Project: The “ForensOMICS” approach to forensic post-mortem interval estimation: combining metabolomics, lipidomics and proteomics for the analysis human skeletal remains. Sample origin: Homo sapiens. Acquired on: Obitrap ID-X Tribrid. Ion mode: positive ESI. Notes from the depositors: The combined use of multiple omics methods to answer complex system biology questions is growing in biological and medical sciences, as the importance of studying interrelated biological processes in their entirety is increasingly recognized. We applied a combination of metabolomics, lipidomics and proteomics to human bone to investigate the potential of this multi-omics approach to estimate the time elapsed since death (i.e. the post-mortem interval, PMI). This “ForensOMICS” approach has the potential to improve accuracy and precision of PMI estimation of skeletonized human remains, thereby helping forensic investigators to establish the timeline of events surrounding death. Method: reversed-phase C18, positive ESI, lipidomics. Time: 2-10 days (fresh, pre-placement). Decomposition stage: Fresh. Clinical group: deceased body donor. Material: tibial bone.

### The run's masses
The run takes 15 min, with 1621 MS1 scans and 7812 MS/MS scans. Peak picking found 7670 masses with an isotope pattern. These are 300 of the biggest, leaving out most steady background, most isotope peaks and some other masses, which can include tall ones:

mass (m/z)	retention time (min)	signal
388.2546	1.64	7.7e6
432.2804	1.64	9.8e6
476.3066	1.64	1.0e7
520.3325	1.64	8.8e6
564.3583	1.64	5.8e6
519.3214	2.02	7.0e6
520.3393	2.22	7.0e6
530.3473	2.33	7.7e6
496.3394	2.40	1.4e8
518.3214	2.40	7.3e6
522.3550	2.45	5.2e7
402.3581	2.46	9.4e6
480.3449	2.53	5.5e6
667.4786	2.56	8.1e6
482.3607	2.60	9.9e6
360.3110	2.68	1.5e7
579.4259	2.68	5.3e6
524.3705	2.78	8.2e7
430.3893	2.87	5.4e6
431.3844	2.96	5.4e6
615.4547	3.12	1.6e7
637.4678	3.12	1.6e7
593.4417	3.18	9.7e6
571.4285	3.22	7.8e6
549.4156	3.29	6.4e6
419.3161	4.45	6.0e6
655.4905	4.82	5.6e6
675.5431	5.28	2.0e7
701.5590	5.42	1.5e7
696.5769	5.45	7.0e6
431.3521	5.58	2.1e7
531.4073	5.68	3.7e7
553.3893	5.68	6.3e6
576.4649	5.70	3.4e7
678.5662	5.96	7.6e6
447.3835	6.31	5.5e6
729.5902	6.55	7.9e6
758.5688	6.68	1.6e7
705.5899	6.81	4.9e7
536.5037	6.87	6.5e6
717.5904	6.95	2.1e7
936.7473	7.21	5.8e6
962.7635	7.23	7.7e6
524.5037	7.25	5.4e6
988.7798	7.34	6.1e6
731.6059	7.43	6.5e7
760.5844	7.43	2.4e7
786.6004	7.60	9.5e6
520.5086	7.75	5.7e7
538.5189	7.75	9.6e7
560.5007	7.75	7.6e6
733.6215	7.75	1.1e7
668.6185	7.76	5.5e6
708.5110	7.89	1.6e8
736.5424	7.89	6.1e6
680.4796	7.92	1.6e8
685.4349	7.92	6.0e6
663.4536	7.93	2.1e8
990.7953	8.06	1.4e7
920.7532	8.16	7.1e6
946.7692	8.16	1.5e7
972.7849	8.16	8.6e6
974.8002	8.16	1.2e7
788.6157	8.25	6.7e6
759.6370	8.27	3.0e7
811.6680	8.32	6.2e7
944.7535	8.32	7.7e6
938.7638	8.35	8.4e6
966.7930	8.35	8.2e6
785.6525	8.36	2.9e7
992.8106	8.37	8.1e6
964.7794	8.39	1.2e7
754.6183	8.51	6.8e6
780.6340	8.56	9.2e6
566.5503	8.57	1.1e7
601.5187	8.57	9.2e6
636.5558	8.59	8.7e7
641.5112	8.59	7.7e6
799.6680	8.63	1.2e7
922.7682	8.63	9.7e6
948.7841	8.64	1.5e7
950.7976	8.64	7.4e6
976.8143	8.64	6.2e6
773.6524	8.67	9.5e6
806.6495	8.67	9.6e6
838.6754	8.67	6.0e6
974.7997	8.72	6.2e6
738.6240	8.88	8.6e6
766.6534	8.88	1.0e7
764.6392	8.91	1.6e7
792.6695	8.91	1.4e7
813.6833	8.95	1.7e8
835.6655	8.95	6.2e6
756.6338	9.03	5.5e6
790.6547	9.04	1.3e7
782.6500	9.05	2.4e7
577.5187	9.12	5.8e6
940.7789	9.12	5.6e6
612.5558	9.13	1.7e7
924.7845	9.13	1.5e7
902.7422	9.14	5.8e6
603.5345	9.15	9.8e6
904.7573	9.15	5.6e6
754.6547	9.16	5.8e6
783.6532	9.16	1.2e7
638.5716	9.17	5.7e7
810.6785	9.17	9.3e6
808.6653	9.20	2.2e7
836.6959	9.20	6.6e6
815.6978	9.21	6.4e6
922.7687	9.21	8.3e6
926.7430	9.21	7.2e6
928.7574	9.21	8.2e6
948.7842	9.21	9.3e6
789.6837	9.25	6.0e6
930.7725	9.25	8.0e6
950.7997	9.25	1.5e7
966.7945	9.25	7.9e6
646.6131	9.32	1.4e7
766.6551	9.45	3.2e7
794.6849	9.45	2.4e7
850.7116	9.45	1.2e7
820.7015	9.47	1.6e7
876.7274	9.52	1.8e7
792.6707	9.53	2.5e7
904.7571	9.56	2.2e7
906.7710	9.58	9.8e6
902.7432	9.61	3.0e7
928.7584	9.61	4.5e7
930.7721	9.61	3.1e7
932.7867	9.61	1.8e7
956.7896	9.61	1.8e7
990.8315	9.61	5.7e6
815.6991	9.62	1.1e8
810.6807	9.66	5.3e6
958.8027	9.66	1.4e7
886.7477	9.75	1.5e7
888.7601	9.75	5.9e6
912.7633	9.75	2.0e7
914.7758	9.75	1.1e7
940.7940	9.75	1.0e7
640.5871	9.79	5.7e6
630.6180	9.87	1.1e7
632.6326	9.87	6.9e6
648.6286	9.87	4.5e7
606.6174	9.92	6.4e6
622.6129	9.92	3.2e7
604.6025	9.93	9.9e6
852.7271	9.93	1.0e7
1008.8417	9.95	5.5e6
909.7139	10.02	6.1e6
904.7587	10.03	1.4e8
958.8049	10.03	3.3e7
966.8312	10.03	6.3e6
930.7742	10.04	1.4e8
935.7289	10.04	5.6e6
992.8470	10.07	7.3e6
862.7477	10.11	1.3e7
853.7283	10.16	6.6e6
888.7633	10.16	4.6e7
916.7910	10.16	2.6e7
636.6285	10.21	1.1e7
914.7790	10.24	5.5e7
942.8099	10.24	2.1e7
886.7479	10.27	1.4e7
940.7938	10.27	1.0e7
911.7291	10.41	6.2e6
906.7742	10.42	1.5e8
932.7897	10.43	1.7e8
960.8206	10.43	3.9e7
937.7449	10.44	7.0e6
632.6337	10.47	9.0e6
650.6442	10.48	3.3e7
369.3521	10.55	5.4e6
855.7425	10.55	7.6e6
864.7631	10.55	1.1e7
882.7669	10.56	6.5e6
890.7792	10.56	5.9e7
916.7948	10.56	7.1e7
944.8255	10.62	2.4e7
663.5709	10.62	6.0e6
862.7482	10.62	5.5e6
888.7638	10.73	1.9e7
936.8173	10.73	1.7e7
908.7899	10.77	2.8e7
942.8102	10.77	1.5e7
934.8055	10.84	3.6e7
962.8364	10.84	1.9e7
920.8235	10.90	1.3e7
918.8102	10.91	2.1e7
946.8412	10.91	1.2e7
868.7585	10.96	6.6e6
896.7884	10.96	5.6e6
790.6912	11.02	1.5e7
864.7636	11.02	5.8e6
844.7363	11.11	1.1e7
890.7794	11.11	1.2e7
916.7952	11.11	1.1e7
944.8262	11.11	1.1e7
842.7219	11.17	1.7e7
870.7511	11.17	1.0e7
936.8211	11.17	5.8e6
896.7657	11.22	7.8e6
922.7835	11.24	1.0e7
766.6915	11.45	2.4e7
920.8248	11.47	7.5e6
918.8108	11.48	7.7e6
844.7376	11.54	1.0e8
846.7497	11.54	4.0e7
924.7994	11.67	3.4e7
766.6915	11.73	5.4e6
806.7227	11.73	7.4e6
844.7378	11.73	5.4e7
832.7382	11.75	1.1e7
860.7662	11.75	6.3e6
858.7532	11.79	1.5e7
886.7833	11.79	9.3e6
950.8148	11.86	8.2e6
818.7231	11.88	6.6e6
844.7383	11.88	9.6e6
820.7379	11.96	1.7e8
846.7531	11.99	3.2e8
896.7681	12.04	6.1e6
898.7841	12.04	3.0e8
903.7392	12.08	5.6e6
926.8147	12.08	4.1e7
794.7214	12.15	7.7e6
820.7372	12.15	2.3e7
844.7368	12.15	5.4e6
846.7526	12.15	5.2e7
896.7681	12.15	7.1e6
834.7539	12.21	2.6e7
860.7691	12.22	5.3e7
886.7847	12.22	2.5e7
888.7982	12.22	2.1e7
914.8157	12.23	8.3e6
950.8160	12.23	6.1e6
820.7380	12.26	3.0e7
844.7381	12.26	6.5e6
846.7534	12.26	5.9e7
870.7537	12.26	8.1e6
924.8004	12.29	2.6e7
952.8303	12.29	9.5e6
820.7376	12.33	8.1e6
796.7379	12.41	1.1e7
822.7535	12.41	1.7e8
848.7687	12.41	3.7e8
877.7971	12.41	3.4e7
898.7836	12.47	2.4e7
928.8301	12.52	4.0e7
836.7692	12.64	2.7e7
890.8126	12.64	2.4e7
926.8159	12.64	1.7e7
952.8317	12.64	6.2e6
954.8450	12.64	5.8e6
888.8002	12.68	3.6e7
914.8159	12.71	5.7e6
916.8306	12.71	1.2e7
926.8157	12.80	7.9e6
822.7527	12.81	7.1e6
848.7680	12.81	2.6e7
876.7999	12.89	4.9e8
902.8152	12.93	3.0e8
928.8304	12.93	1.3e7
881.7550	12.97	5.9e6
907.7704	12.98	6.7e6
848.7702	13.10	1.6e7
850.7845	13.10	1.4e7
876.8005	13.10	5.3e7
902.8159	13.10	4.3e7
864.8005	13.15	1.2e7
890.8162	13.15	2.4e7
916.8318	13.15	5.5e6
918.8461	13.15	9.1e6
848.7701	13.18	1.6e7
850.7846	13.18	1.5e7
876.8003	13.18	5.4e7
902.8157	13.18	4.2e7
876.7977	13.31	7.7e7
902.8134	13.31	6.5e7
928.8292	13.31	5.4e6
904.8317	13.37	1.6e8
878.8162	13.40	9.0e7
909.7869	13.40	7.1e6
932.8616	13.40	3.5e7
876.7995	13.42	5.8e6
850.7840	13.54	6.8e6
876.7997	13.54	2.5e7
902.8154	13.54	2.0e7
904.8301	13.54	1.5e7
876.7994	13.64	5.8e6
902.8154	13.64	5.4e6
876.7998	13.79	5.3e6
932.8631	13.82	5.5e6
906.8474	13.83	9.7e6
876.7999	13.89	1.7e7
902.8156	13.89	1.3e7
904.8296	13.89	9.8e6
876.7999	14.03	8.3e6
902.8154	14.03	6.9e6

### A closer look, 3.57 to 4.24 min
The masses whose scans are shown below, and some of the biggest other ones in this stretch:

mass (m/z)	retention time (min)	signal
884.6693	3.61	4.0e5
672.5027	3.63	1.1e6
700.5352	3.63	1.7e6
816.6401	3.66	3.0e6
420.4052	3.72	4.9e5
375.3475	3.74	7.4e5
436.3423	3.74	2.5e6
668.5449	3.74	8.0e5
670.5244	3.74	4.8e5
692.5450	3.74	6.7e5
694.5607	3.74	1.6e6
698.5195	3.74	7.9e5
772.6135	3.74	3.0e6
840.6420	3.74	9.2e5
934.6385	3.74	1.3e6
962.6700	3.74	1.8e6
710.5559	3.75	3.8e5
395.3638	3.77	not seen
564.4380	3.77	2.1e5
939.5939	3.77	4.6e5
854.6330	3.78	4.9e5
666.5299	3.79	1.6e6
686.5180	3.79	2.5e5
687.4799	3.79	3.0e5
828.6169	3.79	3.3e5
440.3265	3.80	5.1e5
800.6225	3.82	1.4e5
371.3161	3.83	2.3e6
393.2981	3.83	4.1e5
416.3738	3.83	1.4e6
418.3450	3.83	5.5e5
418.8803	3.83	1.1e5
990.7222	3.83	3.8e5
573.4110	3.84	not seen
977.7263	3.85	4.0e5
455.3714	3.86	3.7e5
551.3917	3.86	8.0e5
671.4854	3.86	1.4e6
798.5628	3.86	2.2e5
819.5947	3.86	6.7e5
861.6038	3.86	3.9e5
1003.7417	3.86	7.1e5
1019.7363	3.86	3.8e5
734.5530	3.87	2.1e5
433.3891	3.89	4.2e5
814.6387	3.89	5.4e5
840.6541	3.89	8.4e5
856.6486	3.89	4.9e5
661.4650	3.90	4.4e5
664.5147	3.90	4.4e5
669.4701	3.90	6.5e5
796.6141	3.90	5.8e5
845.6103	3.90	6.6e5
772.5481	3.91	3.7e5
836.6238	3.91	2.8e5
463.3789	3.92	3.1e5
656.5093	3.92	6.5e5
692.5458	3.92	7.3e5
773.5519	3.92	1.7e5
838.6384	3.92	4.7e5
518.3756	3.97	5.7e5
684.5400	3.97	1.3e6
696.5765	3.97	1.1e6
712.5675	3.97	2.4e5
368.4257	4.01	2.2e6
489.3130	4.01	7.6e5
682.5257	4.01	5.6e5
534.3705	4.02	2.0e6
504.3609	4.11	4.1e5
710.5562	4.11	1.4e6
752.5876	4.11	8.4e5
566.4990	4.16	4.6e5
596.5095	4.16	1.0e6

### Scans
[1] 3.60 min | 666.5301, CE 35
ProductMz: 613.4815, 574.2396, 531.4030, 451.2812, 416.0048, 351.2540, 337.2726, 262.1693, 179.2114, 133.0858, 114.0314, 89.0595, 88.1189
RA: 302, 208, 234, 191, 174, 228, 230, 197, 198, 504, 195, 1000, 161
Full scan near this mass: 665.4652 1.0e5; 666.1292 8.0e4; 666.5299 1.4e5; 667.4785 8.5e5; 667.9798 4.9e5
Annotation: Best ion formula, uncertain: C39H72NO7+. A better scan would help confirm this. The spectrum may be mixed.

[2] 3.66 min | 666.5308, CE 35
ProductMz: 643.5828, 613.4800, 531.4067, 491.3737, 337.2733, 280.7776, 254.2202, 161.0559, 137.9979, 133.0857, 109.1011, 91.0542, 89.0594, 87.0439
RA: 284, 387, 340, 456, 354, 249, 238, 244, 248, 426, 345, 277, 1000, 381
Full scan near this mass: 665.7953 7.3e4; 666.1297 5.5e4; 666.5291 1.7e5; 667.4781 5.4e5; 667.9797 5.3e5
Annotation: Best ion formula, uncertain: C39H72NO7+.

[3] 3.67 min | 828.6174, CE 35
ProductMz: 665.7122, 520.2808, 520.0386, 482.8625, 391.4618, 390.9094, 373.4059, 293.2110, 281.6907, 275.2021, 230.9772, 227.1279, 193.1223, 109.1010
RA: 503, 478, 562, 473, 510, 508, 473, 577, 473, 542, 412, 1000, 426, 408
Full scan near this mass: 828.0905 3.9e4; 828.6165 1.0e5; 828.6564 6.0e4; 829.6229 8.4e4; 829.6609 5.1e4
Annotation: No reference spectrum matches. No confident formula. Small ions: 109.1010 C8H13+.

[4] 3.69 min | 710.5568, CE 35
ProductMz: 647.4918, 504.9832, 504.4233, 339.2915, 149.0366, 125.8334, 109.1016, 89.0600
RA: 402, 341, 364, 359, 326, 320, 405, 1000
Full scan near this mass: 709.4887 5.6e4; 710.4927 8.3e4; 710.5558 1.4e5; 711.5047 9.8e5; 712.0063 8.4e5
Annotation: Best ion formula, uncertain: C41H76NO8+. A better scan would help confirm this.

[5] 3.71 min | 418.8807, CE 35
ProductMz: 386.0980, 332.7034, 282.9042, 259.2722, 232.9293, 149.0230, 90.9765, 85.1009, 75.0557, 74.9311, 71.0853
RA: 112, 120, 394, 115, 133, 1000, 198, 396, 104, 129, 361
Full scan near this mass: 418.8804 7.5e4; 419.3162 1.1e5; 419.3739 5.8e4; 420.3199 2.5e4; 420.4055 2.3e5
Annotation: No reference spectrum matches. No confident formula. Small ions: 85.1009 C6H13+, 75.0557 C2H7N2O+, 71.0853 C5H11+. The spectrum may be mixed.

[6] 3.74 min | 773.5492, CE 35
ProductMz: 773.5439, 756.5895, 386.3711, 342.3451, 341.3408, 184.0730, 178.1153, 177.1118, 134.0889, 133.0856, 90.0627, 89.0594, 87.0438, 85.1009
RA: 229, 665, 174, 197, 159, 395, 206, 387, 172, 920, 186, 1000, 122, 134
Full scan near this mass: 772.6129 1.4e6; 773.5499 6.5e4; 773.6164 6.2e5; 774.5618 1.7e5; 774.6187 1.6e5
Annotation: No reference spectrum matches. No confident formula. Small ions: 133.0856 C6H13O3+, 89.0594 C4H9O2+, 87.0438 C4H7O2+, 85.1009 C6H13+. Commonly read as 133.0856 (polyethylene glycol unit), 89.0594 (polyethylene glycol unit), though other structures fit. The spectrum may be mixed.

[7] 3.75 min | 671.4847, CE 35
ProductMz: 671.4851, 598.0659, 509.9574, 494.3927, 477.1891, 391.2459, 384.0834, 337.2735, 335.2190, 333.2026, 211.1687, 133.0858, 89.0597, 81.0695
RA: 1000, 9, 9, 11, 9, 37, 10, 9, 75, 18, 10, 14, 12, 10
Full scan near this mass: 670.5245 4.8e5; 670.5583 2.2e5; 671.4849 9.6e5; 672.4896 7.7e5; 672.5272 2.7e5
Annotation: Best ion formula, uncertain: C39H68NaO7+.

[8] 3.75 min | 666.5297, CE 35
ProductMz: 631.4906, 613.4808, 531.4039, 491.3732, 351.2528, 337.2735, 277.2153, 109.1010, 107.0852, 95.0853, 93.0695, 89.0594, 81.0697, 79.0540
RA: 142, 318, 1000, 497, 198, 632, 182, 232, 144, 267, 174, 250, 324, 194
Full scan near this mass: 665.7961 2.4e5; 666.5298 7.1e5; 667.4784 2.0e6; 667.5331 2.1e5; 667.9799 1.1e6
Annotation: Peaks explained: 491.3732 C30H51O5+, 337.2735 C21H37O3+. Best ion formula, uncertain: C39H72NO7+.

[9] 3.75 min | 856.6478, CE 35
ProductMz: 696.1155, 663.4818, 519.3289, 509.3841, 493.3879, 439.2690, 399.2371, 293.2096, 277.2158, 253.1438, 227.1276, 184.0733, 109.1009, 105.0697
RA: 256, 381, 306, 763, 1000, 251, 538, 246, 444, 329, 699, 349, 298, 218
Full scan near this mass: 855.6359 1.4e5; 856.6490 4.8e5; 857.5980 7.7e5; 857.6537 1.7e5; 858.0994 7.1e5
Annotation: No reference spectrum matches. No confident formula. Small ions: 109.1009 C8H13+, 105.0697 C8H9+.

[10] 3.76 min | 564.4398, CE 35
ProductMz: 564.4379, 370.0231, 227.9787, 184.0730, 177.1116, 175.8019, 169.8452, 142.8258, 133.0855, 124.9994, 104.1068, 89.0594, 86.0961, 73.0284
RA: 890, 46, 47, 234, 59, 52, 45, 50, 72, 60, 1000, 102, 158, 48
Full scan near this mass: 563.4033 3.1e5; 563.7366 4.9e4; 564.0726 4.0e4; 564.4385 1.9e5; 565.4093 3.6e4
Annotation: Assigned ions: 184.0730 C5H15NO4P+, 104.1068 C5H14NO+, 86.0961 C5H12N+. C30H63NO6P+; most likely C30H62NO6P as [M+H]+. No structure assigned. Class: Glycerophospholipids.

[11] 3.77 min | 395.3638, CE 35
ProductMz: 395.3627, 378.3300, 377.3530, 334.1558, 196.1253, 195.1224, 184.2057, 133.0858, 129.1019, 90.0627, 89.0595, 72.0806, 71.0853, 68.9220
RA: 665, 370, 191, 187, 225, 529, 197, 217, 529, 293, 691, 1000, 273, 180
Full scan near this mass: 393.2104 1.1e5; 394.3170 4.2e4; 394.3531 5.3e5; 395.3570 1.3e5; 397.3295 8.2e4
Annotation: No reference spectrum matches. No confident formula. Neutral losses: H2O to 377.3530. Small ions: 133.0858 C6H13O3+, 129.1019 C6H13N2O+, 89.0595 C4H9O2+, 72.0806 C4H10N+, 71.0853 C5H11+. Commonly read as 133.0858 (polyethylene glycol unit), 89.0595 (polyethylene glycol unit), though other structures fit.

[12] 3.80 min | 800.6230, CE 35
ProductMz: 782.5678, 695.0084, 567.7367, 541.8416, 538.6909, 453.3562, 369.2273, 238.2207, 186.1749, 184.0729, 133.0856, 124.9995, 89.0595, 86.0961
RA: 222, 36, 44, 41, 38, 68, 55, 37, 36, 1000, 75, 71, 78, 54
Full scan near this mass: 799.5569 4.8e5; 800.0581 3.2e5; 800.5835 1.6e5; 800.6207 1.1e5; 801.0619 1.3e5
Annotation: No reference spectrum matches. No confident formula. Small ions: 133.0856 C6H13O3+, 89.0595 C4H9O2+, 86.0961 C5H12N+. The spectrum may be mixed.

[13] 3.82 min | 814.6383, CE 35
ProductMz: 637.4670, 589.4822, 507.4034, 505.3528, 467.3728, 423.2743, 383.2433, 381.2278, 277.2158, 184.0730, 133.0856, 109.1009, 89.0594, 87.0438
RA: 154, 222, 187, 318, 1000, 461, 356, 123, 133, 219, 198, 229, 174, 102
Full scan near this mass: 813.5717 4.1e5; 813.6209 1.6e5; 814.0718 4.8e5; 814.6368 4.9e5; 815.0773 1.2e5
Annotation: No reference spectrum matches. No confident formula. Small ions: 133.0856 C6H13O3+, 109.1009 C8H13+, 89.0594 C4H9O2+, 87.0438 C4H7O2+. Commonly read as 133.0856 (polyethylene glycol unit), 89.0594 (polyethylene glycol unit), though other structures fit. The spectrum may be mixed.

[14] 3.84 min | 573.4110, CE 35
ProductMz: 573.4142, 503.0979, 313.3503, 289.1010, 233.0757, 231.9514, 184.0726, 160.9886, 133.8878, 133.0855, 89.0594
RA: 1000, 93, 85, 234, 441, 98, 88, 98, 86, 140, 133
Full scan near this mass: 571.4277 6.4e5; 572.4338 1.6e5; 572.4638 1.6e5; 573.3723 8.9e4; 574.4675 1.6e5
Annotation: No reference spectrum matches. No confident formula. Small ions: 133.0855 C6H13O3+, 89.0594 C4H9O2+. Commonly read as 133.0855 (polyethylene glycol unit), 89.0594 (polyethylene glycol unit), though other structures fit.

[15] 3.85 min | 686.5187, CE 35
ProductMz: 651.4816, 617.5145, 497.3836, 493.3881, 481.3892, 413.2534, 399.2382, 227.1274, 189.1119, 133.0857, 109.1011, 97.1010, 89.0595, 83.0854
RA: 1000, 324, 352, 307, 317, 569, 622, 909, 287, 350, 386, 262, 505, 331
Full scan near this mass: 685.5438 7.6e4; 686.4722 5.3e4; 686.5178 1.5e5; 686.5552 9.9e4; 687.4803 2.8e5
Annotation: Best ion formula, uncertain: C38H72NO9+. The spectrum may be mixed.

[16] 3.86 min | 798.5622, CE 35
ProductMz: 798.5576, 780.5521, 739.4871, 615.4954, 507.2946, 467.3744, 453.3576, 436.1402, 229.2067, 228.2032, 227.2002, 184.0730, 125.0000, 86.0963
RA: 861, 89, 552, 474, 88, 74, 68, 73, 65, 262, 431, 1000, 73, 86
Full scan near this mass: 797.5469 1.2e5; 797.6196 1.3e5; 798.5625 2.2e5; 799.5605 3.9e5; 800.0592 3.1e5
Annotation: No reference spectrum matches. No confident formula. Neutral losses: C3H9N to 739.4871. Small ions: 86.0963 C5H12N+.

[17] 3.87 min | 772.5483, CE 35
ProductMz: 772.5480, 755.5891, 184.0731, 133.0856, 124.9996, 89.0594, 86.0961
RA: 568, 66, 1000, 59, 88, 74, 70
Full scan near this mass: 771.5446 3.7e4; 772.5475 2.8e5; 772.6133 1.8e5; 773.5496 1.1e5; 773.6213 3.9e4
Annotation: Fragments: 184.0731 C5H15NO4P+, 124.9996 C2H6O4P+. Likely the lipid PC 34:3;O (C42H78NO9P, [M+H]+).

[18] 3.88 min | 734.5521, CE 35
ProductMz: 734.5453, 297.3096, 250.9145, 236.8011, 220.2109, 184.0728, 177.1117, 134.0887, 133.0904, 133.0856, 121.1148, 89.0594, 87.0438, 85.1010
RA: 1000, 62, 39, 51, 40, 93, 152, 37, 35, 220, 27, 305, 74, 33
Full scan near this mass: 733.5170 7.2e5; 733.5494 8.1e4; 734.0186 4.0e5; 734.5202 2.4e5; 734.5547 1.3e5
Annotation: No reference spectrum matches. No confident formula. Small ions: 133.0856 C6H13O3+, 89.0594 C4H9O2+, 87.0438 C4H7O2+, 85.1010 C6H13+. Commonly read as 133.0856 (polyethylene glycol unit), 89.0594 (polyethylene glycol unit), though other structures fit. The spectrum may be mixed.

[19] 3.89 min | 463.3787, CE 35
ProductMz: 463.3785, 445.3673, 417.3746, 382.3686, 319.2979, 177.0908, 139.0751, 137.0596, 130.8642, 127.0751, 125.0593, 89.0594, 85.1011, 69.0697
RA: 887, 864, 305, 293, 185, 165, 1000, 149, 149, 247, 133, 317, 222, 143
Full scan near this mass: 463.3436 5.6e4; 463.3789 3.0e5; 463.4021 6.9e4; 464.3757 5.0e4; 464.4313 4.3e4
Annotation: Fragment formulas: 445.3673 C29H49O3+, 139.0751 C8H11O2+, 127.0751 C7H11O2+. Best ion formula, uncertain: C29H51O4+.
Possible structures for C29H50O4 [M+H]+ (probability): 0.24 Alpha-Tocospiro A, CC(=O)C1(O)C(C)=C(C)C(=O)C12CCC(C)(CCCC(C)CCCC(C)CCCC(C)C)O2; 0.07 CC(=O)C12OC(C)(CCCC(C)CCCC(C)CCCC(C)C)CCC1(O)C(=O)C(C)=C2C; 0.05 CC1=C(C)C(=O)C2(C)OC(C)(CCCC(C)CCCC(C)CCCC(C)C)CCC2(O)C1=O; 0.05 CC1=C(C)C(=O)C2(CCC(C)(O)CCCC(C)CCCC(C)CCCC(C)C)OC2(C)C1=O; 0.05 CC1=C(C)C(=O)C2(CCC(C)(CCCC(C)CCCC(C)CCCC(C)C)O2)C(C)(O)C1=O; 0.54 not listed

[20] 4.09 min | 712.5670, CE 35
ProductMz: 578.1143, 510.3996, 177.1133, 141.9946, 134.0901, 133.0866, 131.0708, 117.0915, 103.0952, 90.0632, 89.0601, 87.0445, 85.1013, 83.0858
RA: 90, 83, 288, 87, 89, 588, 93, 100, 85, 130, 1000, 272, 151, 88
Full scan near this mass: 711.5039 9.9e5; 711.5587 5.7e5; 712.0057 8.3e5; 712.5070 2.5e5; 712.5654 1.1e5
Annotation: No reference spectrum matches. No confident formula. Small ions: 85.1013 C6H13+, 83.0858 C6H11+. The spectrum may be mixed.

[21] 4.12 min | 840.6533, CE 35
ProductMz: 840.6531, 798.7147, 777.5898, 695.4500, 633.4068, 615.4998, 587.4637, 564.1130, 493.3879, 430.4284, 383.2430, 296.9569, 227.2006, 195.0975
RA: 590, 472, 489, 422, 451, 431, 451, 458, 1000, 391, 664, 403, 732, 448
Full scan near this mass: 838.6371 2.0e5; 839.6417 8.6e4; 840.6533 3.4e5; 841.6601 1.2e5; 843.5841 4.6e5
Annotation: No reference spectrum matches. No confident formula.

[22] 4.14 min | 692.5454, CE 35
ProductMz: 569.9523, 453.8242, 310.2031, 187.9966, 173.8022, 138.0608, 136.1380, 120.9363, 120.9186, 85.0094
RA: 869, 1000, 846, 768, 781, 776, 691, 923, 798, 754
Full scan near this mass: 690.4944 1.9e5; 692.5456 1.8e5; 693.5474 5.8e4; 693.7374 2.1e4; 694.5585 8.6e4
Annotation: Best ion formula, uncertain: C41H74NO7+. This ion alone may not settle the call. Some main peaks are unassigned, so the spectrum may be mixed.

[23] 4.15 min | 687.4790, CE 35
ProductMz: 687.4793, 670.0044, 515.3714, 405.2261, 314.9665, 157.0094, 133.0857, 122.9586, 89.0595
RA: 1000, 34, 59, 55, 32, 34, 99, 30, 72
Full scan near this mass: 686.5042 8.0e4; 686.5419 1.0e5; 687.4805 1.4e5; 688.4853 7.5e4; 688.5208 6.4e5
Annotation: Best ion formula, uncertain: C39H68NaO8+. This ion alone may not settle the call.

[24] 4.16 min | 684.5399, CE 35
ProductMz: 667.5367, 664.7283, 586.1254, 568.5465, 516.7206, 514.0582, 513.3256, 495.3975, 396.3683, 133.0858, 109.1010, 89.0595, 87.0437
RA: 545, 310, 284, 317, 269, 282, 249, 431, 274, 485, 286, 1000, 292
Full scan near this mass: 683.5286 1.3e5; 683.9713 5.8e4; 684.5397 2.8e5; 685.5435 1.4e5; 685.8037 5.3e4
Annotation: Best ion formula, uncertain: C39H74NO8+. A better scan would help confirm this.

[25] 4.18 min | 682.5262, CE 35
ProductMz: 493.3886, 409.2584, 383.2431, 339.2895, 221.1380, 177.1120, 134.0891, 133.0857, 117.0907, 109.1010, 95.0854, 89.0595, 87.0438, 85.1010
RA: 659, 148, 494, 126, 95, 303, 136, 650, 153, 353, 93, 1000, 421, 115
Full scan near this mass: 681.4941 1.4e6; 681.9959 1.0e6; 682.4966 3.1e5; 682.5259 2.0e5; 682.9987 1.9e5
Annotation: Best ion formula, uncertain: C39H72NO8+. A better scan would help confirm this. The spectrum may be mixed.

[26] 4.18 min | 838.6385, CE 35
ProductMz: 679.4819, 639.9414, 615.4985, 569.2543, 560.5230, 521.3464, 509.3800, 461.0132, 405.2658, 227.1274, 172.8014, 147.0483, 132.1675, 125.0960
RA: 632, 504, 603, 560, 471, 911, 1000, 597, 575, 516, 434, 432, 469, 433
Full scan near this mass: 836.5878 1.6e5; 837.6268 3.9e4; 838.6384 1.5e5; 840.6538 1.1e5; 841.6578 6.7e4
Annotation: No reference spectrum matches. No confident formula. Small ions: 125.0960 C8H13O+.

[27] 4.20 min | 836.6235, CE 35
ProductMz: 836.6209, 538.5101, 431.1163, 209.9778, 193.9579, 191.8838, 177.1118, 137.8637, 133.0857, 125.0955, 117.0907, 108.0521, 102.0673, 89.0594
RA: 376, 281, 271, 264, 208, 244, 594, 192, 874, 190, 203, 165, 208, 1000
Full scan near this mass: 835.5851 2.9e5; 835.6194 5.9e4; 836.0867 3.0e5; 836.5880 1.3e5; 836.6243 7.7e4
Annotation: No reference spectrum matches. No confident formula. Small ions: 133.0857 C6H13O3+, 125.0955 C8H13O+, 117.0907 C6H13O2+, 89.0594 C4H9O2+. Commonly read as 133.0857 (polyethylene glycol unit), 89.0594 (polyethylene glycol unit), though other structures fit. The spectrum may be mixed.

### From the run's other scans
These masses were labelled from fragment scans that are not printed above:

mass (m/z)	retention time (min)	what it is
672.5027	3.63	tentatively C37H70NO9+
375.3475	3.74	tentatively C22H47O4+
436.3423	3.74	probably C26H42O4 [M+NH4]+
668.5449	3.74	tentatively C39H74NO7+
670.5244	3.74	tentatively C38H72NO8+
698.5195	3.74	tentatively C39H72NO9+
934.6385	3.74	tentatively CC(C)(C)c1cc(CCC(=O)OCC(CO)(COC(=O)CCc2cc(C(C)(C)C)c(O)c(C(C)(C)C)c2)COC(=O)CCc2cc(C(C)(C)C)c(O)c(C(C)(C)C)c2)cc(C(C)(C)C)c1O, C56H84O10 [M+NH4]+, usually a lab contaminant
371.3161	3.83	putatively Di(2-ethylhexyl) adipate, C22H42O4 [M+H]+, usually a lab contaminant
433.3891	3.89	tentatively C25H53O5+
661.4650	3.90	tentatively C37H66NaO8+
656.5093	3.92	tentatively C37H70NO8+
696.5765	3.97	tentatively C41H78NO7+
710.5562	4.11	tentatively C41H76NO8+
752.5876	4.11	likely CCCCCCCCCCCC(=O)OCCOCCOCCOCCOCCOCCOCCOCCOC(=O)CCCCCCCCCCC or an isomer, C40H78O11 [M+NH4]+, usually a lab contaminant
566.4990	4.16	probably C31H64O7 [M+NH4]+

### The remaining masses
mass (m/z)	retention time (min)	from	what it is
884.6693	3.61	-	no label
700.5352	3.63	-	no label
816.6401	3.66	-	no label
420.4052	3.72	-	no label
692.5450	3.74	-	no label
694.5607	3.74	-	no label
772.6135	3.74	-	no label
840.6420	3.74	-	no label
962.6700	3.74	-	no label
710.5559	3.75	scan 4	tentatively C41H76NO8+
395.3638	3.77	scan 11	no label
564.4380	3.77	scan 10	probably C30H62NO6P [M+H]+
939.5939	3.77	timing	probably [M+Na]+ of the molecule that gives 934.6385 (C56H84O10), usually a lab contaminant
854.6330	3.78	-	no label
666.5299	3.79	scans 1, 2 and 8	tentatively C39H72NO7+ (the spectrum may be mixed)
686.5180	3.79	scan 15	tentatively C38H72NO9+ (the spectrum may be mixed)
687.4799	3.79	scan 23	tentatively C39H68NaO8+
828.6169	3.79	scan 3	no label
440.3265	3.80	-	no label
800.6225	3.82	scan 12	no label
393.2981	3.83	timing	probably [M+Na]+ of the molecule that gives 371.3161 (putatively Di(2-ethylhexyl) adipate), usually a lab contaminant
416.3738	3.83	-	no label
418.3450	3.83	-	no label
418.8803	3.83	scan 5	no label
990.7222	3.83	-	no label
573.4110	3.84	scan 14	no label
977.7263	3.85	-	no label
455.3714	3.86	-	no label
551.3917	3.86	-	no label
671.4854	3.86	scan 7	tentatively C39H68NaO7+
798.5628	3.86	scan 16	no label
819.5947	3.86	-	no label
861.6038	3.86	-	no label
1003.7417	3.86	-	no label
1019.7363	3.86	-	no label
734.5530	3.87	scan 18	no label
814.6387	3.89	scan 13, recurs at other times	no label (perhaps background, or a peak's tail)
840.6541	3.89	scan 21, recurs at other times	no label (perhaps background, or a peak's tail)
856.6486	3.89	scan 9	no label
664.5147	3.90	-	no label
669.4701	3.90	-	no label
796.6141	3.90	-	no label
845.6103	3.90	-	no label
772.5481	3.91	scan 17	likely PC 34:3;O, C42H78NO9P [M+H]+
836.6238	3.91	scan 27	no label
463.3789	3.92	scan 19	tentatively C29H51O4+
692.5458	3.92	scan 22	tentatively C41H74NO7+ (the spectrum may be mixed)
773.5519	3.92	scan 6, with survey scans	probably an isotope peak of 772.5481
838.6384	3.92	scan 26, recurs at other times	no label (perhaps background, or a peak's tail)
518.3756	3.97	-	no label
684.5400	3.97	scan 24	tentatively C39H74NO8+
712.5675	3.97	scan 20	no label
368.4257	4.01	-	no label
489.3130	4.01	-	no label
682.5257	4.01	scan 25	tentatively C39H72NO8+ (the spectrum may be mixed)
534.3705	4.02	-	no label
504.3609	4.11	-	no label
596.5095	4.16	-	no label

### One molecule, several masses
- At 3.74 min, 2 masses probably come from one molecule, tentatively CC(C)(C)c1cc(CCC(=O)OCC(CO)(COC(=O)CCc2cc(C(C)(C)C)c(O)c(C(C)(C)C)c2)COC(=O)CCc2cc(C(C)(C)C)c(O)c(C(C)(C)C)c2)cc(C(C)(C)C)c1O (C56H84O10), usually a lab contaminant: 934.6385 [M+NH4]+ and 939.5939 [M+Na]+.
- At 3.83 min, 2 masses probably come from one molecule, putatively Di(2-ethylhexyl) adipate (C22H42O4), usually a lab contaminant: 371.3161 [M+H]+ and 393.2981 [M+Na]+.